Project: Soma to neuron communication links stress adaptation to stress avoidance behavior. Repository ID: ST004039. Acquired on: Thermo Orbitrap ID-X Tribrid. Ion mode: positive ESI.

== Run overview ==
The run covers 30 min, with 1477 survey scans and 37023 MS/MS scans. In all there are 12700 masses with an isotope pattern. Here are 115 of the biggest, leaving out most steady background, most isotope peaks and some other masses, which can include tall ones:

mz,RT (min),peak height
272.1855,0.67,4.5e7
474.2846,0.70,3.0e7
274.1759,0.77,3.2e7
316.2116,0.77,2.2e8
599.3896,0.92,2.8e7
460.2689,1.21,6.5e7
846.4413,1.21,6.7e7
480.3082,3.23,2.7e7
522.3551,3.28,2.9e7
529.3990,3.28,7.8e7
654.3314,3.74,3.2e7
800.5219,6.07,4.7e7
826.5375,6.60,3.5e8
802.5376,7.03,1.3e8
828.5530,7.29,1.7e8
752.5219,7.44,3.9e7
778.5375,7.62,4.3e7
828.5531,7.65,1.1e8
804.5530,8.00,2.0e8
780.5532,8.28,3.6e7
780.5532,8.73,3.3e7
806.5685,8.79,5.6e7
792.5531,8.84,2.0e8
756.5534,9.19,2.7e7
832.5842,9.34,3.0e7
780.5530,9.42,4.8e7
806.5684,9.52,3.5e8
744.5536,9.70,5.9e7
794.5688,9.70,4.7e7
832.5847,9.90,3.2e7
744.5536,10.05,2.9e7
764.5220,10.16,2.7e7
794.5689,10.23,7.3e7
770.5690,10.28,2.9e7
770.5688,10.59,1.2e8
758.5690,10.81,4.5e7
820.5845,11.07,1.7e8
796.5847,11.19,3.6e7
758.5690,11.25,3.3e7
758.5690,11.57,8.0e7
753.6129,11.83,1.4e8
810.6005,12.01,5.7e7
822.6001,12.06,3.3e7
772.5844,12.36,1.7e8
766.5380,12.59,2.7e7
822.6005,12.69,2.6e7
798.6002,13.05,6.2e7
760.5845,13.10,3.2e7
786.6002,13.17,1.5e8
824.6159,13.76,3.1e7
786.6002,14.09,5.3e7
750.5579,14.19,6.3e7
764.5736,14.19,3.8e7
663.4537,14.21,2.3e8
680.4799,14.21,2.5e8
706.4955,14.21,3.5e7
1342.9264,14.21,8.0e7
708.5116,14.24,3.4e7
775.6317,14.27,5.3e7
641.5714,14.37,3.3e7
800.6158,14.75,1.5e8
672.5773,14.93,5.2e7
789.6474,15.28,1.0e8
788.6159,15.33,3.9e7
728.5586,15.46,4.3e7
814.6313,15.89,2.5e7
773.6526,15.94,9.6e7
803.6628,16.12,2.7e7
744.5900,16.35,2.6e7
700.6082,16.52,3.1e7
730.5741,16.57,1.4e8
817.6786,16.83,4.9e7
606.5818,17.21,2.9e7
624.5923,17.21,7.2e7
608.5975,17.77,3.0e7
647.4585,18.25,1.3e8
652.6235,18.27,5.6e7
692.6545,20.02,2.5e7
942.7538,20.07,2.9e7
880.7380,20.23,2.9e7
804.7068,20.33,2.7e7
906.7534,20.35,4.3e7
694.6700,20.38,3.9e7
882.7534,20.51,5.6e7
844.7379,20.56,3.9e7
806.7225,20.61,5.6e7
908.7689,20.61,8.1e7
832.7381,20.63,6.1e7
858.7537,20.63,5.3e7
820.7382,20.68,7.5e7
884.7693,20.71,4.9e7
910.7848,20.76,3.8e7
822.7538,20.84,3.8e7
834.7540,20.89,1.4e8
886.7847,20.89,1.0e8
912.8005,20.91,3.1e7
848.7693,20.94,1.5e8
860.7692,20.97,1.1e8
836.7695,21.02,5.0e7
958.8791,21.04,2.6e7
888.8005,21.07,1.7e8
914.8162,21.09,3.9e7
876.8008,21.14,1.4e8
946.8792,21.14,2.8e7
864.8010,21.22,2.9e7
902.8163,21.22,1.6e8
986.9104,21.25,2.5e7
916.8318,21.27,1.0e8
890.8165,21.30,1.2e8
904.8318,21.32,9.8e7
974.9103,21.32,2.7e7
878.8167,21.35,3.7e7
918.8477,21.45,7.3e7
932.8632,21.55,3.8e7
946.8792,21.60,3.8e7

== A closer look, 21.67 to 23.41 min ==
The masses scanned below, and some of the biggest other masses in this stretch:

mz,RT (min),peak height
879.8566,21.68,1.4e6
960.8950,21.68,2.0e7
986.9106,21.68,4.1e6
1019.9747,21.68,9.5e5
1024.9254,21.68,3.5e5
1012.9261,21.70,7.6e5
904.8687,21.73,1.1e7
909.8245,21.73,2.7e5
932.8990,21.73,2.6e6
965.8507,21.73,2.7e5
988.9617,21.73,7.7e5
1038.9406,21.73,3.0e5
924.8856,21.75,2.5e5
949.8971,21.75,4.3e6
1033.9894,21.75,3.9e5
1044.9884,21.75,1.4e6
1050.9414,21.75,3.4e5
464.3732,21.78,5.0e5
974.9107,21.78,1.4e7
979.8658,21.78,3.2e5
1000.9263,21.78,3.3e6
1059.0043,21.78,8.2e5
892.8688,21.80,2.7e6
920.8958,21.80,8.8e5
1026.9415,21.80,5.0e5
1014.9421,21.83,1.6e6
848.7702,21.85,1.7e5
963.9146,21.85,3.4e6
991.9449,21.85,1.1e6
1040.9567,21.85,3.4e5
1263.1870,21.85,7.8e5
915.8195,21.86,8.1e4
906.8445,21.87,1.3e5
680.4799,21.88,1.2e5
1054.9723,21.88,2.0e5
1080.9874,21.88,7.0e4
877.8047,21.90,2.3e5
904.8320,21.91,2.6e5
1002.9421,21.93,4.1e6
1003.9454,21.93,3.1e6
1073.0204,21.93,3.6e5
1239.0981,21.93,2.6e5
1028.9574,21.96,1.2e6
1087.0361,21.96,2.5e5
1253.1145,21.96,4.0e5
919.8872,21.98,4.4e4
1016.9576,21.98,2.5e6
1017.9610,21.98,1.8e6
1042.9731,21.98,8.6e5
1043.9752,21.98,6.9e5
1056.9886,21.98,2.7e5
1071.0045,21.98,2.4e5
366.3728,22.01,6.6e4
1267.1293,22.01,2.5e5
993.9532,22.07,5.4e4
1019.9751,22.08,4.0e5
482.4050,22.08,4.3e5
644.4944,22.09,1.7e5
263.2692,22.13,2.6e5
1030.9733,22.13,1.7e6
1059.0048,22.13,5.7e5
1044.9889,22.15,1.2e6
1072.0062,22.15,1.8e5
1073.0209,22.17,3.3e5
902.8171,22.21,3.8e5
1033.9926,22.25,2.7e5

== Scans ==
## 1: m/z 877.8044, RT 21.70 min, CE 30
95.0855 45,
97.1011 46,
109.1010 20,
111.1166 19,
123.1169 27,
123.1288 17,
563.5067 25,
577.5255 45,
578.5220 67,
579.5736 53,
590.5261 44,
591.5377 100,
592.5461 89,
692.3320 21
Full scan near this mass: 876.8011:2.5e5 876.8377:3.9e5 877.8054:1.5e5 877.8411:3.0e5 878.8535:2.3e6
Ion formula C55H106NO6+; adduct and structure open. What was isolated is the M+1 isotope of that ion. The spectrum may be mixed.

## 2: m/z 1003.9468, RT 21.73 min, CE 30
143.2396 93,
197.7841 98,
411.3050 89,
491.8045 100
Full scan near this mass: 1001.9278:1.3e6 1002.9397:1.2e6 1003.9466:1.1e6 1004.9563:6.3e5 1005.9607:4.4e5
Best ion formula, uncertain: C64H124NO6+. What was isolated is the M+1 isotope of that ion.

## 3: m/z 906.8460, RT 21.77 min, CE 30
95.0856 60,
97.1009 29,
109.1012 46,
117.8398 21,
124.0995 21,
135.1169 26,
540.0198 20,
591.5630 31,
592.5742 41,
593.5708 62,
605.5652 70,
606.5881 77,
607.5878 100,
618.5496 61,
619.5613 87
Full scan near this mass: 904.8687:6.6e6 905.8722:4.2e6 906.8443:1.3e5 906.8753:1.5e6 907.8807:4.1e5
Best ion formula, uncertain: C57H112NO6+. A better scan would help confirm this. The spectrum may be mixed.

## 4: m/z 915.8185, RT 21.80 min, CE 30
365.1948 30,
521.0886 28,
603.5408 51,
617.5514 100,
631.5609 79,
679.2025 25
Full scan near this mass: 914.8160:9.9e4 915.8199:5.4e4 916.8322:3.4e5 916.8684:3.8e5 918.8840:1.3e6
Ion formula C58H108NO6+; adduct and structure open. What was isolated is the M+1 isotope of that ion.

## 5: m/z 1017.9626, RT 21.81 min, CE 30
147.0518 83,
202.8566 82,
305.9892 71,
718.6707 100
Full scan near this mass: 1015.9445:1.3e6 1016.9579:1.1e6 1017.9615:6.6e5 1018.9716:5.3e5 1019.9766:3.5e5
Ion formula C65H126NO6+; adduct and structure open. Estimated probability 0.95. Likely class: Glycerolipids. What was isolated is the M+1 isotope of that ion.

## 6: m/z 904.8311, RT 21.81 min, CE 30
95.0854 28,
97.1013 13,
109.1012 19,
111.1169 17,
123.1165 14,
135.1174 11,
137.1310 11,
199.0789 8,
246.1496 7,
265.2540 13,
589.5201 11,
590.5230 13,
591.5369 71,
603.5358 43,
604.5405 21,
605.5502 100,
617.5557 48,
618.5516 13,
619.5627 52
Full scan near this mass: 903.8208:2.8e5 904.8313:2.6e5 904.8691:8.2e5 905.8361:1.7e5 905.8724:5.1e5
Ion C57H110NO6+, likely [M+NH4]+ of C57H106O6; structure open. The spectrum may be mixed.

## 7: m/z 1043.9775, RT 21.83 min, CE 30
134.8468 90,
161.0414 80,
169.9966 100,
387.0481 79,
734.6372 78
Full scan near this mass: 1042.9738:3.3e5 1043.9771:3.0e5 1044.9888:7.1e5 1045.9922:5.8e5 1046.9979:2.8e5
Best ion formula, uncertain: C67H128NO6+. What was isolated is the M+1 isotope of that ion.

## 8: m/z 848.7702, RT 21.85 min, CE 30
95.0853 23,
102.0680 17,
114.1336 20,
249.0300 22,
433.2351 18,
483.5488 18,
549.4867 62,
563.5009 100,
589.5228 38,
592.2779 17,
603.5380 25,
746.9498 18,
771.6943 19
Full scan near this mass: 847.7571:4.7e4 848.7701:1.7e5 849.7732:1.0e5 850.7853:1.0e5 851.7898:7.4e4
Ion C53H102NO6+, likely [M+NH4]+ of C53H98O6; structure open. Estimated probability 1.00.
Fragment ions:
- 95.0853 C7H11+
- 549.4867 C35H65O4+
- 563.5009 C36H67O4+

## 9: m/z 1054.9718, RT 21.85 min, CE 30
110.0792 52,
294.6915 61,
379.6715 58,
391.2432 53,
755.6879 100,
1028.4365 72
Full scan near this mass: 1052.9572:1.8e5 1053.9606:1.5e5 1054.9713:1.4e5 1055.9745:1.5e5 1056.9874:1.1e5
Best ion formula, uncertain: C68H128NO6+.

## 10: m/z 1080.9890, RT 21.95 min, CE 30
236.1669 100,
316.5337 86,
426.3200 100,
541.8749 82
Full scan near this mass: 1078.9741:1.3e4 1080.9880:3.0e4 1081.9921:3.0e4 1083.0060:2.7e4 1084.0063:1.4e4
Best ion formula, uncertain: C70H130NO6+. Some main peaks are unassigned, so the spectrum may be mixed.

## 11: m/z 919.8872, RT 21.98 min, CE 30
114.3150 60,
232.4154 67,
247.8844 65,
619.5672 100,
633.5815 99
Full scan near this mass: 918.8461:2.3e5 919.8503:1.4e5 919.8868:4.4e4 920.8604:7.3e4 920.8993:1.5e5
Best ion formula, uncertain: C59H116NO5+. What was isolated is the M+1 isotope of that ion. The spectrum may be mixed.

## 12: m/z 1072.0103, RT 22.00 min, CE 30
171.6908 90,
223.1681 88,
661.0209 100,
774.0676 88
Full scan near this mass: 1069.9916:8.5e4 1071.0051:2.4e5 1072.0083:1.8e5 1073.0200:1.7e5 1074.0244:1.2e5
Best ion formula, uncertain: C69H132NO6+. What was isolated is the M+1 isotope of that ion.

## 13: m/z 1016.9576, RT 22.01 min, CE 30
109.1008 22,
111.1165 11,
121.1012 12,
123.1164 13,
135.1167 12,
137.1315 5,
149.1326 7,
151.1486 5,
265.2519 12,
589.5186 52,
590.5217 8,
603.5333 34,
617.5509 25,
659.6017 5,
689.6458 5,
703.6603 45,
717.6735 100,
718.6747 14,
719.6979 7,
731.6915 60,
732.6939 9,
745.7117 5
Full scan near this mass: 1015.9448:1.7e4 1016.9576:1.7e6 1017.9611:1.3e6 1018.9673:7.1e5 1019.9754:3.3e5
triacylglycerol; TG 62:2; C65H122O6; [M+NH4]+. Sum composition; the individual chains are not resolved.
Fragment ions:
- 109.1008 C8H13+
- 111.1165 C8H15+
- 121.1012 C9H13+
- 123.1164 C9H15+
- 135.1167 C10H15+
- 137.1315 C10H17+
- 149.1326 C11H17+
- 151.1486 C11H19+
- 265.2519 C18H33O+
- 589.5186 C38H69O4+
- 603.5333 C39H71O4+
- 617.5509 C40H73O4+
- 703.6603 C46H87O4+
- 717.6735 C47H89O4+
- 731.6915 C48H91O4+

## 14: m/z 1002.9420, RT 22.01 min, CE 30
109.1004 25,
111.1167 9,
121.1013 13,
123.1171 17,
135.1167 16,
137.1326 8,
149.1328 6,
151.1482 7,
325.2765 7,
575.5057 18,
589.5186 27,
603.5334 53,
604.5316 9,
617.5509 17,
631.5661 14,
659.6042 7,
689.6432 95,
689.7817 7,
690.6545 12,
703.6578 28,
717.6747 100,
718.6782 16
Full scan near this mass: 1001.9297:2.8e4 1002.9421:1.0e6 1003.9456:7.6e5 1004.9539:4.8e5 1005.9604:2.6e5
triacylglycerol; TG 61:2; C64H120O6; [M+NH4]+.
Fragment ions:
- 109.1004 C8H13+
- 111.1167 C8H15+
- 121.1013 C9H13+
- 123.1171 C9H15+
- 135.1167 C10H15+
- 137.1326 C10H17+
- 149.1328 C11H17+
- 151.1482 C11H19+
- 589.5186 C38H69O4+
- 603.5334 C39H71O4+
- 617.5509 C40H73O4+
- 631.5661 C41H75O4+
- 689.6432 C45H85O4+
- 703.6578 C46H87O4+
- 717.6747 C47H89O4+

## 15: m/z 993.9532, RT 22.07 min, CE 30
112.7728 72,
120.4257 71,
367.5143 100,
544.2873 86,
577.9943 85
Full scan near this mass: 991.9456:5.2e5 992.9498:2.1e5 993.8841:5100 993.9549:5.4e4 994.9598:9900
Ion formula C62H125N2O6+; adduct and structure open. Another ion of the same compound would help confirm this. Some main peaks are unassigned, so the spectrum may be mixed.

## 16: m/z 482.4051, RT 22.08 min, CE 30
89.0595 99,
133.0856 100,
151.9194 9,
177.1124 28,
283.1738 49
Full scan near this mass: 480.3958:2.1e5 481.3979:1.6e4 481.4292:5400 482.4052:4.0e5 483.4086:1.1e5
Tentatively CCCCCCCCCCCCCOCCOCCOCCOCCOCCOCCO or a related isomer (C25H52O7, [M+NH4]+). Estimated probability 0.52. Likely class: Organooxygen compounds.
Fragment ions:
- 283.1738 C12H27O7+
Ranked candidates for C25H52O7 [M+NH4]+:
- CCCCCCCCCCCCCOCCOCCOCCOCCOCCOCCO (32%)
- other (68%)

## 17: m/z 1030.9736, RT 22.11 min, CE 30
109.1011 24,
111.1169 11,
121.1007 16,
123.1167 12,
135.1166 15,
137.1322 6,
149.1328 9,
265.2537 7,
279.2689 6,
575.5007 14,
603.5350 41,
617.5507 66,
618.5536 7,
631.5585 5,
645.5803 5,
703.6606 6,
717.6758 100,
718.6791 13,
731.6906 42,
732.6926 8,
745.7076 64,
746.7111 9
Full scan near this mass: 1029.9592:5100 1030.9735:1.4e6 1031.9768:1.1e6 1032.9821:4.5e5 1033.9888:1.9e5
Ion C66H128NO6+, likely [M+NH4]+ of C66H124O6; structure open. Estimated probability 0.98.
Fragment ions:
- 109.1011 C8H13+
- 111.1169 C8H15+
- 121.1007 C9H13+
- 123.1167 C9H15+
- 135.1166 C10H15+
- 137.1322 C10H17+
- 149.1328 C11H17+
- 575.5007 C37H67O4+
- 603.5350 C39H71O4+
- 617.5507 C40H73O4+
- 645.5803 C42H77O4+
- 703.6606 C46H87O4+
- 717.6758 C47H89O4+
- 731.6906 C48H91O4+

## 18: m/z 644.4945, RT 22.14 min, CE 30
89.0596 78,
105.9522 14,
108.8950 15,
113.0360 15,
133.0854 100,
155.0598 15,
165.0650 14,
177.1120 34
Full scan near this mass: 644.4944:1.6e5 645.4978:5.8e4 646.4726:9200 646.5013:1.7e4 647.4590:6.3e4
Ion C32H70NO11+, likely [M+NH4]+ of C32H66O11; structure open. Estimated probability 0.95. Likely class: Organooxygen compounds.
Fragment ions:
- 89.0596 C4H9O2+
- 133.0854 C6H13O3+
- 177.1120 C8H17O4+
Ranked candidates for C32H66O11 [M+NH4]+:
- CCCCCCCCCCCCOCCOCCOCCOCCOCCOCCOCCOCCOCCOCCO (45%)
- CCCCCCCCCCCCC(O)COCCOCCOCCOCCOCCOCCOCCOCCOCCO (3%)
- other (52%)

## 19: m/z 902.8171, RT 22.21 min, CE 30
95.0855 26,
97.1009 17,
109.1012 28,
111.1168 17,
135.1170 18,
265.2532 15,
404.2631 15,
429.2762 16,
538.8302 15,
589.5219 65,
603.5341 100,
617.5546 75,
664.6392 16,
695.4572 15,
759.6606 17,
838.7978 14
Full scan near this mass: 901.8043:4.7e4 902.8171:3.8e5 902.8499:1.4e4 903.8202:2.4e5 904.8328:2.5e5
[M+NH4]+ of TG 54:3, C57H104O6 (rule-based lipid annotation). Sum composition; the individual chains are not resolved.
Fragment ions:
- 95.0855 C7H11+
- 97.1009 C7H13+
- 109.1012 C8H13+
- 111.1168 C8H15+
- 135.1170 C10H15+
- 603.5341 C39H71O4+
- 838.7978 C56H104NO3+ loss of CH2O2 + H2O

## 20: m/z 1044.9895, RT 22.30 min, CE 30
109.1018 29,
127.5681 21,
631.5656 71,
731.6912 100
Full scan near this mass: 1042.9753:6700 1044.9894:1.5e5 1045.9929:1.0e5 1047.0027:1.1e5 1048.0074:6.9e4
Best ion formula, uncertain: C67H130NO6+.
Fragment ions:
- 109.1018 C8H13+
- 631.5656 C41H75O4+
- 731.6912 C48H91O4+

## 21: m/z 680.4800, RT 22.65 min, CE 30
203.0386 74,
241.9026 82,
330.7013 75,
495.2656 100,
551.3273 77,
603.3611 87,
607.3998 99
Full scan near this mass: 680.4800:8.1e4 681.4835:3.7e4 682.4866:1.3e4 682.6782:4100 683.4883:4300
[M+NH4]+ of C42H63O4P; best candidate, uncertain: Tris(2,4-di-tert-butylphenyl)phosphate, CC(C)(C)c1ccc(OP(=O)(Oc2ccc(C(C)(C)C)cc2C(C)(C)C)Oc2ccc(C(C)(C)C)cc2C(C)(C)C)c(C(C)(C)C)c1. Some main peaks are unassigned, so the spectrum may be mixed.

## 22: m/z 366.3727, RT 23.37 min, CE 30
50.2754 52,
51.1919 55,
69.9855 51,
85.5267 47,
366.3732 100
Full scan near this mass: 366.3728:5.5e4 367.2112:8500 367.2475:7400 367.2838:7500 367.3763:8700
Best ion formula, uncertain: C24H48NO+. A better scan would help confirm this. Some main peaks are unassigned, so the spectrum may be mixed.

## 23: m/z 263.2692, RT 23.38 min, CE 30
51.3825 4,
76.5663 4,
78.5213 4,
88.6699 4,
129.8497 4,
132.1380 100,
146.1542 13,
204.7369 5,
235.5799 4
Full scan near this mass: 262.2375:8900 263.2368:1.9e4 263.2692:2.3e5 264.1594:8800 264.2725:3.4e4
Best ion formula, uncertain: C14H35N2O2+. Estimated probability 0.64.
Fragment ions:
- 132.1380 C7H18NO+
- 146.1542 C8H20NO+

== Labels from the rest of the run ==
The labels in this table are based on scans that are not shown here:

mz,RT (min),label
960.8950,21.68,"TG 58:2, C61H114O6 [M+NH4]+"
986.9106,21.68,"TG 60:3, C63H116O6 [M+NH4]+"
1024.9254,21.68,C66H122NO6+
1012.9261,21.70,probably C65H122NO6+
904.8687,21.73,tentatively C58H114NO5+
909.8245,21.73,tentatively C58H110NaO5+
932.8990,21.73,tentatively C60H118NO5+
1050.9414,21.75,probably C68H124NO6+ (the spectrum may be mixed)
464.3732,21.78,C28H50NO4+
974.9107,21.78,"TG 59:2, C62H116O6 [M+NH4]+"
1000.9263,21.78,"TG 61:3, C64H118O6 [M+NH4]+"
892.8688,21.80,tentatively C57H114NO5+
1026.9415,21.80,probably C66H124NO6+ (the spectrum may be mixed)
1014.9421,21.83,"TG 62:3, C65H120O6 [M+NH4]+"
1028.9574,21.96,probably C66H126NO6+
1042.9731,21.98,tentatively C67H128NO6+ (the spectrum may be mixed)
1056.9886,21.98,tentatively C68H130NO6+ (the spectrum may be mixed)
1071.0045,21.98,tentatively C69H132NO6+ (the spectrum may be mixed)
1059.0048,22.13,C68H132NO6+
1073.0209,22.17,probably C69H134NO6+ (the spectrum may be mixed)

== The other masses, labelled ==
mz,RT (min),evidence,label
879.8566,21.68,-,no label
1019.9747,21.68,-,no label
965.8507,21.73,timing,probably [M+Na]+ of the molecule that gives 960.8950 (TG 58:2)
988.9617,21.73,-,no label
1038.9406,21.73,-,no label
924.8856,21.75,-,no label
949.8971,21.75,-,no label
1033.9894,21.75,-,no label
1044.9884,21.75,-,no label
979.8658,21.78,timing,probably [M+Na]+ of the molecule that gives 974.9107 (TG 59:2)
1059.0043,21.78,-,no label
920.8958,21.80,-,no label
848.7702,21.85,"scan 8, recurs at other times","probably C53H98O6 [M+NH4]+ (perhaps background, or a peak's tail)"
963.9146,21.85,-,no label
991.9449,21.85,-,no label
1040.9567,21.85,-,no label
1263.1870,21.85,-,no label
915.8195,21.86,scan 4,perhaps an isotope peak of C58H108NO6+
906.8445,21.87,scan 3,tentatively C57H112NO6+ (the spectrum may be mixed)
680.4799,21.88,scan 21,"tentatively Tris(2,4-di-tert-butylphenyl)phosphate, C42H63O4P [M+NH4]+ (the spectrum may be mixed), usually a lab contaminant"
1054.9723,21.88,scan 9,tentatively C68H128NO6+
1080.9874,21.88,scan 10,tentatively C70H130NO6+ (the spectrum may be mixed)
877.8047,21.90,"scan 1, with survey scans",probably an isotope peak of 876.8010
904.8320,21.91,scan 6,probably C57H106O6 [M+NH4]+ (the spectrum may be mixed)
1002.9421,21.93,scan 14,"TG 61:2, C64H120O6 [M+NH4]+"
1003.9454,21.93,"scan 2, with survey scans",probably an isotope peak of 1002.9421
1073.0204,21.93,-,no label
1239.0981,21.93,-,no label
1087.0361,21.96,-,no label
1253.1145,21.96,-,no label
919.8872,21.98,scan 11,perhaps an isotope peak of C59H116NO5+
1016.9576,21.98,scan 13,"TG 62:2, C65H122O6 [M+NH4]+"
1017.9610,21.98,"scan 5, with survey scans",probably an isotope peak of 1016.9576
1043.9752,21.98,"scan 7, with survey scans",probably an isotope peak of 1042.9731
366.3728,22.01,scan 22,tentatively C24H48NO+ (the spectrum may be mixed)
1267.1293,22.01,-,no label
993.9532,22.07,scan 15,probably C62H125N2O6+ (the spectrum may be mixed)
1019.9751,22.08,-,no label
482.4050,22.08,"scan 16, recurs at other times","tentatively CCCCCCCCCCCCCOCCOCCOCCOCCOCCOCCO or an isomer, C25H52O7 [M+NH4]+, usually a lab contaminant (perhaps background, or a peak's tail)"
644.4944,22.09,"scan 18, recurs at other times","probably C32H66O11 [M+NH4]+ (perhaps background, or a peak's tail)"
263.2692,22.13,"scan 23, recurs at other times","tentatively C14H35N2O2+ (perhaps background, or a peak's tail)"
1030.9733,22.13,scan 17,probably C66H124O6 [M+NH4]+
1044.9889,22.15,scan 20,tentatively C67H130NO6+
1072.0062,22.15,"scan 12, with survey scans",probably an isotope peak of 1071.0051
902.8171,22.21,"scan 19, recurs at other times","TG 54:3, C57H104O6 [M+NH4]+ (perhaps background, or a peak's tail)"
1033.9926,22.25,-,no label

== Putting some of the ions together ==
- At 21.68 min, 2 masses probably come from one molecule, TG 58:2 (C61H114O6): 960.8950 [M+NH4]+ and 965.8507 [M+Na]+.
- At 21.78 min, 2 masses probably come from one molecule, TG 59:2 (C62H116O6): 974.9107 [M+NH4]+ and 979.8658 [M+Na]+.